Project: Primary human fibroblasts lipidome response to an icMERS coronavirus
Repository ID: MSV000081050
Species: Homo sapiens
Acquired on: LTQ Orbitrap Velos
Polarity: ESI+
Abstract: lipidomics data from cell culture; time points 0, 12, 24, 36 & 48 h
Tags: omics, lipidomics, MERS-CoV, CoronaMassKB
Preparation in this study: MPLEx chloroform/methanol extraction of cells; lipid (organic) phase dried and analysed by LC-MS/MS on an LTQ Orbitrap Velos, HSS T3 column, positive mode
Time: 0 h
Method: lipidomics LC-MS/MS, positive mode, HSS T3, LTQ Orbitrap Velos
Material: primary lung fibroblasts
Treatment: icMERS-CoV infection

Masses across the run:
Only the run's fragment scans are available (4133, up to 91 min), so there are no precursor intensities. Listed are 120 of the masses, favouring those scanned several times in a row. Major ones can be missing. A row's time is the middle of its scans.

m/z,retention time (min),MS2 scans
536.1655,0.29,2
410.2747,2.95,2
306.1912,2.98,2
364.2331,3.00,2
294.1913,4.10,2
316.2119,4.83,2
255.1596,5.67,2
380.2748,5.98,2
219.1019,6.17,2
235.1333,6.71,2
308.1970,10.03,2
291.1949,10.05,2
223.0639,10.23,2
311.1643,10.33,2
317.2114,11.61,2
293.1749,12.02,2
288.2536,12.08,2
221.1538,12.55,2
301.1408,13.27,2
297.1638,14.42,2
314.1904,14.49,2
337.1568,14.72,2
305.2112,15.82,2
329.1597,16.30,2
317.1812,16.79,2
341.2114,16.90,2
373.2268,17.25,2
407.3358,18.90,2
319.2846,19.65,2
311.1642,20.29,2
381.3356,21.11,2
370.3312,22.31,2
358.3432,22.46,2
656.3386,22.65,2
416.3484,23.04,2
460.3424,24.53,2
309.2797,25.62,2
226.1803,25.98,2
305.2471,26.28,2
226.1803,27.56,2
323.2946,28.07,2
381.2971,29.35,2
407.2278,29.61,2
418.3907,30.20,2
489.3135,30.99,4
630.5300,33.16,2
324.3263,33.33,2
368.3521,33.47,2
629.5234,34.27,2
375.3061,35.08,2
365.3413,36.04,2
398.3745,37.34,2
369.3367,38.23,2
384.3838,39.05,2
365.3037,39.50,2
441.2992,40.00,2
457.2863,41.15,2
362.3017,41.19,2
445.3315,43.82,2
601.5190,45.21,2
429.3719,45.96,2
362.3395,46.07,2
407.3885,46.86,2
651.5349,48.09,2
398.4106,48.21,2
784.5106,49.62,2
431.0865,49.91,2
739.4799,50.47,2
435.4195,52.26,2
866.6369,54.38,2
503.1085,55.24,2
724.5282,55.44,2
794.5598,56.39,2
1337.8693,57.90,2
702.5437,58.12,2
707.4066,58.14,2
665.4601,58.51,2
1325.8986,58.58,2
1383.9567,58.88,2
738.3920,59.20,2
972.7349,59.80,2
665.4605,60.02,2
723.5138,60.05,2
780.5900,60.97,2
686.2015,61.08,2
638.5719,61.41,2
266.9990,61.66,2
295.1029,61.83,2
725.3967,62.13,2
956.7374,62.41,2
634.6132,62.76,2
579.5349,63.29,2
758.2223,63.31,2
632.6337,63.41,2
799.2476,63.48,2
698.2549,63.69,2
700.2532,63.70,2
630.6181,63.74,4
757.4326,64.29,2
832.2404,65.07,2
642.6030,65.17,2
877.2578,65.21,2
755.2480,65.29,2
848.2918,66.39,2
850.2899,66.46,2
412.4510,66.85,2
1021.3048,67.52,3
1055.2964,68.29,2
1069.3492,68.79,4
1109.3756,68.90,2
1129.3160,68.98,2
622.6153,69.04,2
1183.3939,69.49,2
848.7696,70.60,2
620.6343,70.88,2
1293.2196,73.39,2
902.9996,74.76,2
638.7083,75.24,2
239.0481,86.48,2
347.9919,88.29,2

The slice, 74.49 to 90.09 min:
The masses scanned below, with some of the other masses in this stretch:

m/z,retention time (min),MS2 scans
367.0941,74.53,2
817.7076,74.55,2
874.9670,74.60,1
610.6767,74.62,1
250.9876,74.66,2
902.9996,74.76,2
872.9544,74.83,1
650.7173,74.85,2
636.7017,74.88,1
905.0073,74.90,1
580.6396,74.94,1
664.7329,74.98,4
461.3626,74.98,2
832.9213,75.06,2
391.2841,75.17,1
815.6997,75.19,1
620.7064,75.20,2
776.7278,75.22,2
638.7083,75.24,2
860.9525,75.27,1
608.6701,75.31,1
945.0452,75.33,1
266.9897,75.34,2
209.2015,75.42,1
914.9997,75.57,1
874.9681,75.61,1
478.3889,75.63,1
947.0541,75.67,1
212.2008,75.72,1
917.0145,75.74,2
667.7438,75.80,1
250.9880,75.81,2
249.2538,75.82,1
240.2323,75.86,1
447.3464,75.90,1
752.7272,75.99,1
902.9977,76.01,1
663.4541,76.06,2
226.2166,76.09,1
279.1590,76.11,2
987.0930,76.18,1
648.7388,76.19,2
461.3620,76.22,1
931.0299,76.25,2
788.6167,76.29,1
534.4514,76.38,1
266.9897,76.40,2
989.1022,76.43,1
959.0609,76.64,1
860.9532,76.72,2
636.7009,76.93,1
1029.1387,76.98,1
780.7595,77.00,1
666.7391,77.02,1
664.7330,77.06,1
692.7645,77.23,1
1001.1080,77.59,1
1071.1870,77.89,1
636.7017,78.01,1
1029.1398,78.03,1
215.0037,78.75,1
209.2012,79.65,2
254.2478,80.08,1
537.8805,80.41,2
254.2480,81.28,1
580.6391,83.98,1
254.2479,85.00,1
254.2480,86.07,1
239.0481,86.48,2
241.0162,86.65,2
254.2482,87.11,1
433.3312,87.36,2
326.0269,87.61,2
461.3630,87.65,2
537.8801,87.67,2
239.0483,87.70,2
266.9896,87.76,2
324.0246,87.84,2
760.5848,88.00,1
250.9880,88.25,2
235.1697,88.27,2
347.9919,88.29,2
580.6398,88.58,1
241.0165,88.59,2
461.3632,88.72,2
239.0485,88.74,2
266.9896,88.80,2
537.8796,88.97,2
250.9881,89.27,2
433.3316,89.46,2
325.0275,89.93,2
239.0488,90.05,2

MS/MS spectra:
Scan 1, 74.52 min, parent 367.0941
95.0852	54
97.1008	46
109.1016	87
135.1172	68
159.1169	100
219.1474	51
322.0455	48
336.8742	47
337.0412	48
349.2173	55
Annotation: Tentative composition C19H20KO5+.
Peak formulas, by exact mass:
  159.1169: C12H15+
  135.1172: C10H15+
  109.1016: C8H13+
  97.1008: C7H13+
  95.0852: C7H11+

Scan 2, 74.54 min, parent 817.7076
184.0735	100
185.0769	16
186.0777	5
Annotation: Tentatively the lipid SM 42:1;O2 (C47H95N2O6P, [M+H]+). What was isolated is the M+2 isotope of that ion.

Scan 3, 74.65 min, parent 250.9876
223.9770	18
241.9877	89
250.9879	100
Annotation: Reads as inorganic or metal-containing ion.

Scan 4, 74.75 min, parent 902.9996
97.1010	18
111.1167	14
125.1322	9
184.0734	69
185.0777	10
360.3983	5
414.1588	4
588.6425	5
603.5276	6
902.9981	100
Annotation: By mass alone: 125.1322 C9H17+, 111.1167 C8H15+, 97.1010 C7H13+.

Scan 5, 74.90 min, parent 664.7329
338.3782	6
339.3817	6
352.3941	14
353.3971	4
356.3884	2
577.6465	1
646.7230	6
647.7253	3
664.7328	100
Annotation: Tentative composition C45H94NO+.
Peak formulas, by exact mass:
  664.7328: C45H94NO+ precursor
  646.7230: C45H92N+
  356.3884: C23H50NO+
  352.3941: C24H50N+
  338.3782: C23H48N+

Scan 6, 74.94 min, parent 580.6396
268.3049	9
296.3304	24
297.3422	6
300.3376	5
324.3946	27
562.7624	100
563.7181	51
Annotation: Reads as inorganic or metal-containing ion.

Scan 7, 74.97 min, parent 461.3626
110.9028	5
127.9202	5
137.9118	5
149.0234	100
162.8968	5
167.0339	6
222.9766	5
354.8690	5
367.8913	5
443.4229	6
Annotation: Tentative composition C29H49O4+. Class: Benzene and substituted derivatives.
Peak formulas, by exact mass:
  167.0339: C8H7O4+
  149.0234: C8H5O3+
Ranked candidates for C29H48O4 [M+H]+:
  1-O-decyl 2-O-undecyl benzene-1,2-dicarboxylate, CCCCCCCCCCCOC(=O)c1ccccc1C(=O)OCCCCCCCCCC 20%
  1-O-decyl 2-O-(9-methyldecyl) benzene-1,2-dicarboxylate, CCCCCCCCCCOC(=O)c1ccccc1C(=O)OCCCCCCCCC(C)C 8%
  2-O-heptan-2-yl 1-O-tetradecyl benzene-1,2-dicarboxylate, CCCCCCCCCCCCCCOC(=O)c1ccccc1C(=O)OC(C)CCCCC 6%
  1-O-octyl 2-O-tridecyl benzene-1,2-dicarboxylate, CCCCCCCCCCCCCOC(=O)c1ccccc1C(=O)OCCCCCCCC 5%
  CCCCCCCCCCCCCOC(=O)c1ccccc1C(=O)OC(C)CCCC(C)C 4%
  none of these 57%

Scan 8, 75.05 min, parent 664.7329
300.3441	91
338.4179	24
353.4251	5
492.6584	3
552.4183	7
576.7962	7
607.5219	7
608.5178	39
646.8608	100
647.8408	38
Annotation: Reads as inorganic or metal-containing ion.

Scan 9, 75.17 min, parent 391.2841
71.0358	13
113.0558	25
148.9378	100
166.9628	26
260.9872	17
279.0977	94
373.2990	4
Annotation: Tentative composition C24H39O4+. Much of the strong signal is not assigned to this ion.

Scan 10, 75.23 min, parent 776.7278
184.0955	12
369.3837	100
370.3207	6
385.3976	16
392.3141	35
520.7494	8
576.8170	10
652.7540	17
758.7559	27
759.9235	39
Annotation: Tentative composition C53H94NO2+. This scan alone may not settle the call. Much of the strong signal is not assigned to this ion.

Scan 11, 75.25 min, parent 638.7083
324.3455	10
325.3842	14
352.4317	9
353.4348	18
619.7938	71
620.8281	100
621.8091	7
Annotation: Reads as inorganic or metal-containing ion.

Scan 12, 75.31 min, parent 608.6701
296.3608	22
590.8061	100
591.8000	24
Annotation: Reads as inorganic or metal-containing ion. This scan alone may not settle the call.

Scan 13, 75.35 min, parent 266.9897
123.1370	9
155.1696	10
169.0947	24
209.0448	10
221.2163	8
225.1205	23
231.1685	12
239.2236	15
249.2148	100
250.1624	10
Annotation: Reads as inorganic or metal-containing ion. This scan alone may not settle the call.

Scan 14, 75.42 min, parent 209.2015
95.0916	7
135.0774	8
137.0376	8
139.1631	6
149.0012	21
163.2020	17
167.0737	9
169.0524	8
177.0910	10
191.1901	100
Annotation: Ion formula C13H25N2+; adduct and structure open. This scan alone may not settle the call.

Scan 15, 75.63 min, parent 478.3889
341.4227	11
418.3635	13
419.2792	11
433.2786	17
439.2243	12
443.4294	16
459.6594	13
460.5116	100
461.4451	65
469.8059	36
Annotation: Tentative composition C29H52NO4+. This scan alone may not settle the call. Much of the strong signal is not assigned to this ion.

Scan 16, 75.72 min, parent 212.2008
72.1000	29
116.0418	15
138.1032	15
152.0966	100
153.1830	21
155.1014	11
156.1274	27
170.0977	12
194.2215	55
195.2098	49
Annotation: Tentative composition C13H26NO+. Much of the strong signal is not assigned to this ion.

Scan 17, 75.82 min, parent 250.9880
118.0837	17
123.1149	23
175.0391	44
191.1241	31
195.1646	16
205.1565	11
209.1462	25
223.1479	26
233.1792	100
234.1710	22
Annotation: Reads as inorganic or metal-containing ion. This scan alone may not settle the call.

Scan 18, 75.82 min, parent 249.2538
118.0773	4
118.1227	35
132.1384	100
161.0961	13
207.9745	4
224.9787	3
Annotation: By mass alone: 132.1384 C7H18NO+, 118.1227 C6H16NO+.

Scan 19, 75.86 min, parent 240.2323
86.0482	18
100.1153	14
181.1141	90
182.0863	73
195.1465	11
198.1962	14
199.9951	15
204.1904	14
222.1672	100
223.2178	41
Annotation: Tentative composition C15H30NO+. Much of the strong signal is not assigned to this ion.

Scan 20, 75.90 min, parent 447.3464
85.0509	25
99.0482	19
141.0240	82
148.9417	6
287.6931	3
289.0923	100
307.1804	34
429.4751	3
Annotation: Tentative composition C28H47O4+. This scan alone may not settle the call. Much of the strong signal is not assigned to this ion.

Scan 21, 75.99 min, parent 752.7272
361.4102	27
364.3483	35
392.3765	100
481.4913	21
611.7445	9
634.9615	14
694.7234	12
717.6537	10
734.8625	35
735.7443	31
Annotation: Tentative composition C51H94NO2+. Much of the strong signal is not assigned to this ion.

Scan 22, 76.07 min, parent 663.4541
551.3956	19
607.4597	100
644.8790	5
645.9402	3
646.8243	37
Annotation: Ion formula C42H64O4P+; adduct and structure open. This scan alone may not settle the call.

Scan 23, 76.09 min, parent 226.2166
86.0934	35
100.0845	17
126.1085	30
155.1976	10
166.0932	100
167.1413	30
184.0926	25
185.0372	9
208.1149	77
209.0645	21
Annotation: Tentative composition C14H28NO+. This scan alone may not settle the call. Much of the strong signal is not assigned to this ion.

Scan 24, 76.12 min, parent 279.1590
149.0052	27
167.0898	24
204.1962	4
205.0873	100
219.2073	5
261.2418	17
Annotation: Tentative composition C16H23O4+.

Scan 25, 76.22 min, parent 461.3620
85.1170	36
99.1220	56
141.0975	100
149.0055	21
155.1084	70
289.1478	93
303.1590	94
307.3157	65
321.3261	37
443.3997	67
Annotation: Tentative composition C29H49O4+. This scan alone may not settle the call. Much of the strong signal is not assigned to this ion.

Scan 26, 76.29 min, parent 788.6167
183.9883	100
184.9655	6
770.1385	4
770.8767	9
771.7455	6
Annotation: Tentative composition C44H87NO8P+.

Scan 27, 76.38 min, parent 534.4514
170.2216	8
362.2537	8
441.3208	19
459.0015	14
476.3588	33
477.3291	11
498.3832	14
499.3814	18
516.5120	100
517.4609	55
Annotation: Tentative composition C33H60NO4+.

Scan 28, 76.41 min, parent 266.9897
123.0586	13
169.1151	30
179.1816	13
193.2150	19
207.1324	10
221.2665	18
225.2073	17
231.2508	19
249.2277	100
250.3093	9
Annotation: Reads as inorganic or metal-containing ion. This scan alone may not settle the call.

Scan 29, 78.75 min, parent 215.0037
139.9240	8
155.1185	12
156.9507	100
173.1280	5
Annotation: Reads as inorganic or metal-containing ion.

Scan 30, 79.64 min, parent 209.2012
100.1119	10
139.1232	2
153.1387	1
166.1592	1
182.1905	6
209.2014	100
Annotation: C13H25N2+; most likely C13H24N2 as [M+H]+. No structure assigned.
Peak formulas, by exact mass:
  209.2014: C13H25N2+ precursor
  182.1905: C12H24N+
  166.1592: C11H20N+
  153.1387: C9H17N2+
  139.1232: C8H15N2+
  100.1119: C6H14N+

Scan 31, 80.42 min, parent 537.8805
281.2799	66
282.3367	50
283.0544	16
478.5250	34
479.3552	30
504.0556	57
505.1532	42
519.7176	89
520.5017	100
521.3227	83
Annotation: Reads as inorganic or metal-containing ion. This scan alone may not settle the call.

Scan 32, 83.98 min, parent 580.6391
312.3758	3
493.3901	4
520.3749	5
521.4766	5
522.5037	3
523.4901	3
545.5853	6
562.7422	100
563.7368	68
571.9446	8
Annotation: Tentative composition C39H82NO+. This scan alone may not settle the call.

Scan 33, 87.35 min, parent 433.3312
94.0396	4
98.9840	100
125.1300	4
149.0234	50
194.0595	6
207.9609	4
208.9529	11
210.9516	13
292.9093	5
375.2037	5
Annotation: Tentative composition C27H45O4+. This scan alone may not settle the call. Much of the strong signal is not assigned to this ion.

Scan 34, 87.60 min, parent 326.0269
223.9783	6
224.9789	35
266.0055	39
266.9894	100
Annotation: Ranked ion formulas (unconfirmed): C12H12N3O4S2+ 0.42; C14H7F3NO5+ 0.35. Precursor loses C2H4O2 to 266.0055.

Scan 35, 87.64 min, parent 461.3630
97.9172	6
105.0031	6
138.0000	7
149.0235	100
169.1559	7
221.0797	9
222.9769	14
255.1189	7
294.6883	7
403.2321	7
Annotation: C29H49O4+; most likely C29H48O4 as [M+H]+. No structure assigned. This scan alone may not settle the call.
Peak formulas, by exact mass:
  221.0797: C12H13O4+
  149.0235: C8H5O3+
Ranked candidates for C29H48O4 [M+H]+:
  1-O-decyl 2-O-undecyl benzene-1,2-dicarboxylate, CCCCCCCCCCCOC(=O)c1ccccc1C(=O)OCCCCCCCCCC 12%
  2-henicosoxycarbonylbenzoic acid, CCCCCCCCCCCCCCCCCCCCCOC(=O)c1ccccc1C(=O)O 4%
  1-O-octyl 2-O-tridecyl benzene-1,2-dicarboxylate, CCCCCCCCCCCCCOC(=O)c1ccccc1C(=O)OCCCCCCCC 3%
  none of these 81%

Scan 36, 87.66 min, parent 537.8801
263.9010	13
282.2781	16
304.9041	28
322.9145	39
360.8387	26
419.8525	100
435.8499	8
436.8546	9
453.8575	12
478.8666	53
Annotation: Reads as inorganic or metal-containing ion.

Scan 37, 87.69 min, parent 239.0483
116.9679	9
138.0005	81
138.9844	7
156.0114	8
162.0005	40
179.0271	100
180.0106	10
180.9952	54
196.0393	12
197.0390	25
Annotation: Level 4: C10H10N2O3S | [M+H]+.
Peak formulas, by exact mass:
  197.0390: C8H9N2O2S+
  180.9952: C8H5O3S+
  180.0106: C8H6NO2S+
  179.0271: C8H7N2OS+
  156.0114: C6H6NO2S+
  138.0005: C6H4NOS+

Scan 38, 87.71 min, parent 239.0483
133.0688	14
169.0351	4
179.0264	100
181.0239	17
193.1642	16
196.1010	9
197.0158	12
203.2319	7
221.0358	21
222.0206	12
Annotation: Ranked ion formulas (unconfirmed): C10H11N2O3S+ 0.13. Precursor loses C2H4O2 to 179.0264.

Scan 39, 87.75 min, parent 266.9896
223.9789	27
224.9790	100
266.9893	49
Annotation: Reads as inorganic or metal-containing ion.

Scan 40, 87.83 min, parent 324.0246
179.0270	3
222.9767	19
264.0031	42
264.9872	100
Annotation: Ranked ion formulas (unconfirmed): C8H16KNO8P+ 0.40. Precursor loses C2H4O2 to 264.0031.

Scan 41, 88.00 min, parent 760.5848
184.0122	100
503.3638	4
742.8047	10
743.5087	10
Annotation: Ion formula C42H83NO8P+; adduct and structure open.

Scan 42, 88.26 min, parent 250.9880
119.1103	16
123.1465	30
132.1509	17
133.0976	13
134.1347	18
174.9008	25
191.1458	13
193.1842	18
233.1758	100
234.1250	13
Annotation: Reads as inorganic or metal-containing ion. This scan alone may not settle the call.

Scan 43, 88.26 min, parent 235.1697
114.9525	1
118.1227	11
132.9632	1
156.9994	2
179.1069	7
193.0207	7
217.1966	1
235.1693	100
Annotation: Tentative composition C15H23O2+. The call may need more than this one scan.

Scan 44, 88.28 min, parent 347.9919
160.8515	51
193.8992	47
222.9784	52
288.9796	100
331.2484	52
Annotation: Reads as inorganic or metal-containing ion.

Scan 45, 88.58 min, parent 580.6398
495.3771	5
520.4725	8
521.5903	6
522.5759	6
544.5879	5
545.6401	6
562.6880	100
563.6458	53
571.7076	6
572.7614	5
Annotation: Reads as inorganic or metal-containing ion.

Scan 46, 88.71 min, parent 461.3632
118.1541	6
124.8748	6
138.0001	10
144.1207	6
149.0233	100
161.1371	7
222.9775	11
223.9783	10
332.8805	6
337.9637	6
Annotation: Tentative composition C29H49O4+. This scan alone may not settle the call.
Peak formulas, by exact mass:
  149.0233: C8H5O3+

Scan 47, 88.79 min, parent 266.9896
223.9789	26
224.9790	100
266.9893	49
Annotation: Reads as inorganic or metal-containing ion.

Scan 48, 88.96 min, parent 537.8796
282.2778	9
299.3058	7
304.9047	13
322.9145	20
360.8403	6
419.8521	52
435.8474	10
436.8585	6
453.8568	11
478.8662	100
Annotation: Reads as inorganic or metal-containing ion.

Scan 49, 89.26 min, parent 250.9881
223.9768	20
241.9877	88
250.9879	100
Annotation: Reads as inorganic or metal-containing ion.

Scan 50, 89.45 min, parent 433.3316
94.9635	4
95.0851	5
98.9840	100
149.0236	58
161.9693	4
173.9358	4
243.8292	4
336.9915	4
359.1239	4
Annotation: Tentative composition C27H45O4+. Much of the strong signal is not assigned to this ion.

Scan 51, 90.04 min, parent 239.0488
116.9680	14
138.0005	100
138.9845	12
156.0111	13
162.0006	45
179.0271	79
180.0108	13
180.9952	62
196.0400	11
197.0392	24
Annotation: Ranked ion formulas (unconfirmed): C10H11N2O3S+ 0.90. The first would be C10H10N2O3S as [M+H]+. Under C10H11N2O3S+: fragments: 180.9952 C8H5O3S+, 180.0108 C8H6NO2S+, 179.0271 C8H7N2OS+, 156.0111 C6H6NO2S+, 138.0005 C6H4NOS+. Precursor loses C2H2O to 197.0392, C2H4O2 to 179.0271.

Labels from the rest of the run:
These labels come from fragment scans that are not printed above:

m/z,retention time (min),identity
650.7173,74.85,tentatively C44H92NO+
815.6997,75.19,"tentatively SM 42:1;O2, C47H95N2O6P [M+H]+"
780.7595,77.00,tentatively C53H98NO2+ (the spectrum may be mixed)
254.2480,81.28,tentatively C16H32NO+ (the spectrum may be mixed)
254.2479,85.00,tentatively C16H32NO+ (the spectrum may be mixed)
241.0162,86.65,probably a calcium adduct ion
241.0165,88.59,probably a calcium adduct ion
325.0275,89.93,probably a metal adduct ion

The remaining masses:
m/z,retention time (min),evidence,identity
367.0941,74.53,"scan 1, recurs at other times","tentatively C19H20KO5+ (perhaps background, or a peak's tail)"
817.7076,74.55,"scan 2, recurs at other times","perhaps an isotope peak of C47H96N2O6P+ (perhaps background, or a peak's tail)"
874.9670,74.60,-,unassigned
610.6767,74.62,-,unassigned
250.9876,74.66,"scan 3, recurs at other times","probably an inorganic or metal-containing ion (perhaps background, or a peak's tail)"
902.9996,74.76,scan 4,unassigned
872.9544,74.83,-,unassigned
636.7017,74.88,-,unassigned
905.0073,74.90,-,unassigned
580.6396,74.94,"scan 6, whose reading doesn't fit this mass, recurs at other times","unassigned (perhaps background, or a peak's tail)"
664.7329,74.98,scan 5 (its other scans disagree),tentatively C45H94NO+
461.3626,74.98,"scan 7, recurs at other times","tentatively C29H49O4+ (perhaps background, or a peak's tail)"
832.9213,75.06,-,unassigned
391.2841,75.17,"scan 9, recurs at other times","tentatively C24H39O4+ (the spectrum may be mixed) (perhaps background, or a peak's tail)"
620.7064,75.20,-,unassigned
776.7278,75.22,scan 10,tentatively C53H94NO2+ (the spectrum may be mixed)
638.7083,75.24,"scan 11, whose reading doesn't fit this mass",unassigned
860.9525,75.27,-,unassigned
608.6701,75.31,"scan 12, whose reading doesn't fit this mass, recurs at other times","unassigned (perhaps background, or a peak's tail)"
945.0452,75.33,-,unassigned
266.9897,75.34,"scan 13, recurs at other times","probably an inorganic or metal-containing ion (perhaps background, or a peak's tail)"
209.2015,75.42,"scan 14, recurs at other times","probably C13H25N2+ (perhaps background, or a peak's tail)"
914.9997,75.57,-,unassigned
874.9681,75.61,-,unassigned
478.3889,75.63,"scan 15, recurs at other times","tentatively C29H52NO4+ (the spectrum may be mixed) (perhaps background, or a peak's tail)"
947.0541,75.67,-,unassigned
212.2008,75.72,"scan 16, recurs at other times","tentatively C13H26NO+ (the spectrum may be mixed) (perhaps background, or a peak's tail)"
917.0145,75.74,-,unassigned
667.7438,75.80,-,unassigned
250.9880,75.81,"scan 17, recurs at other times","probably an inorganic or metal-containing ion (perhaps background, or a peak's tail)"
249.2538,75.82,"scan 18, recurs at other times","unassigned (perhaps background, or a peak's tail)"
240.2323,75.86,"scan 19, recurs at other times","tentatively C15H30NO+ (the spectrum may be mixed) (perhaps background, or a peak's tail)"
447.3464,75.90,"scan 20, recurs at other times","tentatively C28H47O4+ (the spectrum may be mixed) (perhaps background, or a peak's tail)"
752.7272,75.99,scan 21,tentatively C51H94NO2+ (the spectrum may be mixed)
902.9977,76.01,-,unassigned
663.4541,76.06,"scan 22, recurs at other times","probably C42H64O4P+ (perhaps background, or a peak's tail)"
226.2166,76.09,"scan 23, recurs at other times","tentatively C14H28NO+ (the spectrum may be mixed) (perhaps background, or a peak's tail)"
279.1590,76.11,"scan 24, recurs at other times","tentatively C16H23O4+ (perhaps background, or a peak's tail)"
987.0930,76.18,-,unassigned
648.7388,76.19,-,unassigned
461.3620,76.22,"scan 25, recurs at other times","tentatively C29H49O4+ (the spectrum may be mixed) (perhaps background, or a peak's tail)"
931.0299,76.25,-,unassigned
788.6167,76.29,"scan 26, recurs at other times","tentatively C44H87NO8P+ (perhaps background, or a peak's tail)"
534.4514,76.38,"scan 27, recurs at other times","tentatively C33H60NO4+ (perhaps background, or a peak's tail)"
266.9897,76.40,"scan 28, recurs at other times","probably an inorganic or metal-containing ion (perhaps background, or a peak's tail)"
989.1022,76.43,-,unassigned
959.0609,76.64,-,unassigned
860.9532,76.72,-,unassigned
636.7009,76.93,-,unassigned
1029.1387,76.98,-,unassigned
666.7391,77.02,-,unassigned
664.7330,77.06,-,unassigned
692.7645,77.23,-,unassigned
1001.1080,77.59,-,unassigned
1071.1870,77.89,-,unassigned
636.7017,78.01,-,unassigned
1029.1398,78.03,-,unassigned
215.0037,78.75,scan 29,probably an inorganic or metal-containing ion
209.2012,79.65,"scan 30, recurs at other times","probably C13H24N2 [M+H]+ (perhaps background, or a peak's tail)"
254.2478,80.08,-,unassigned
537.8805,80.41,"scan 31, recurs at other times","probably an inorganic or metal-containing ion (perhaps background, or a peak's tail)"
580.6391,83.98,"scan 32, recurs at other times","tentatively C39H82NO+ (perhaps background, or a peak's tail)"
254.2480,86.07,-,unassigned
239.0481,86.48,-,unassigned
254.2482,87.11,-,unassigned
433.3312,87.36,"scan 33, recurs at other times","tentatively C27H45O4+ (the spectrum may be mixed) (perhaps background, or a peak's tail)"
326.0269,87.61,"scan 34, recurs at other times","unassigned (perhaps background, or a peak's tail)"
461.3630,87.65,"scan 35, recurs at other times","probably C29H48O4 [M+H]+ (perhaps background, or a peak's tail)"
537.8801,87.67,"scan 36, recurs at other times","probably an inorganic or metal-containing ion (perhaps background, or a peak's tail)"
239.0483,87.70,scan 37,probably C10H10N2O3S [M+H]+
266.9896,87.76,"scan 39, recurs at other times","probably an inorganic or metal-containing ion (perhaps background, or a peak's tail)"
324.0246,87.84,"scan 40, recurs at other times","unassigned (perhaps background, or a peak's tail)"
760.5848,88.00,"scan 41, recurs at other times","C42H83NO8P+ (perhaps background, or a peak's tail)"
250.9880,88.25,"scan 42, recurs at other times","probably an inorganic or metal-containing ion (perhaps background, or a peak's tail)"
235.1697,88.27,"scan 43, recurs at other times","tentatively C15H23O2+ (perhaps background, or a peak's tail)"
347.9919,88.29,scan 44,probably an inorganic or metal-containing ion
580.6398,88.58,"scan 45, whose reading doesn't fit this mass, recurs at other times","unassigned (perhaps background, or a peak's tail)"
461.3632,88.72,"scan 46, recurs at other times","tentatively C29H49O4+ (perhaps background, or a peak's tail)"
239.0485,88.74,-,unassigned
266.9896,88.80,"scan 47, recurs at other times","probably an inorganic or metal-containing ion (perhaps background, or a peak's tail)"
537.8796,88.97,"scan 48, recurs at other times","probably an inorganic or metal-containing ion (perhaps background, or a peak's tail)"
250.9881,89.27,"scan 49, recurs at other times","probably an inorganic or metal-containing ion (perhaps background, or a peak's tail)"
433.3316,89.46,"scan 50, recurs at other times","tentatively C27H45O4+ (the spectrum may be mixed) (perhaps background, or a peak's tail)"
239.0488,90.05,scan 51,unassigned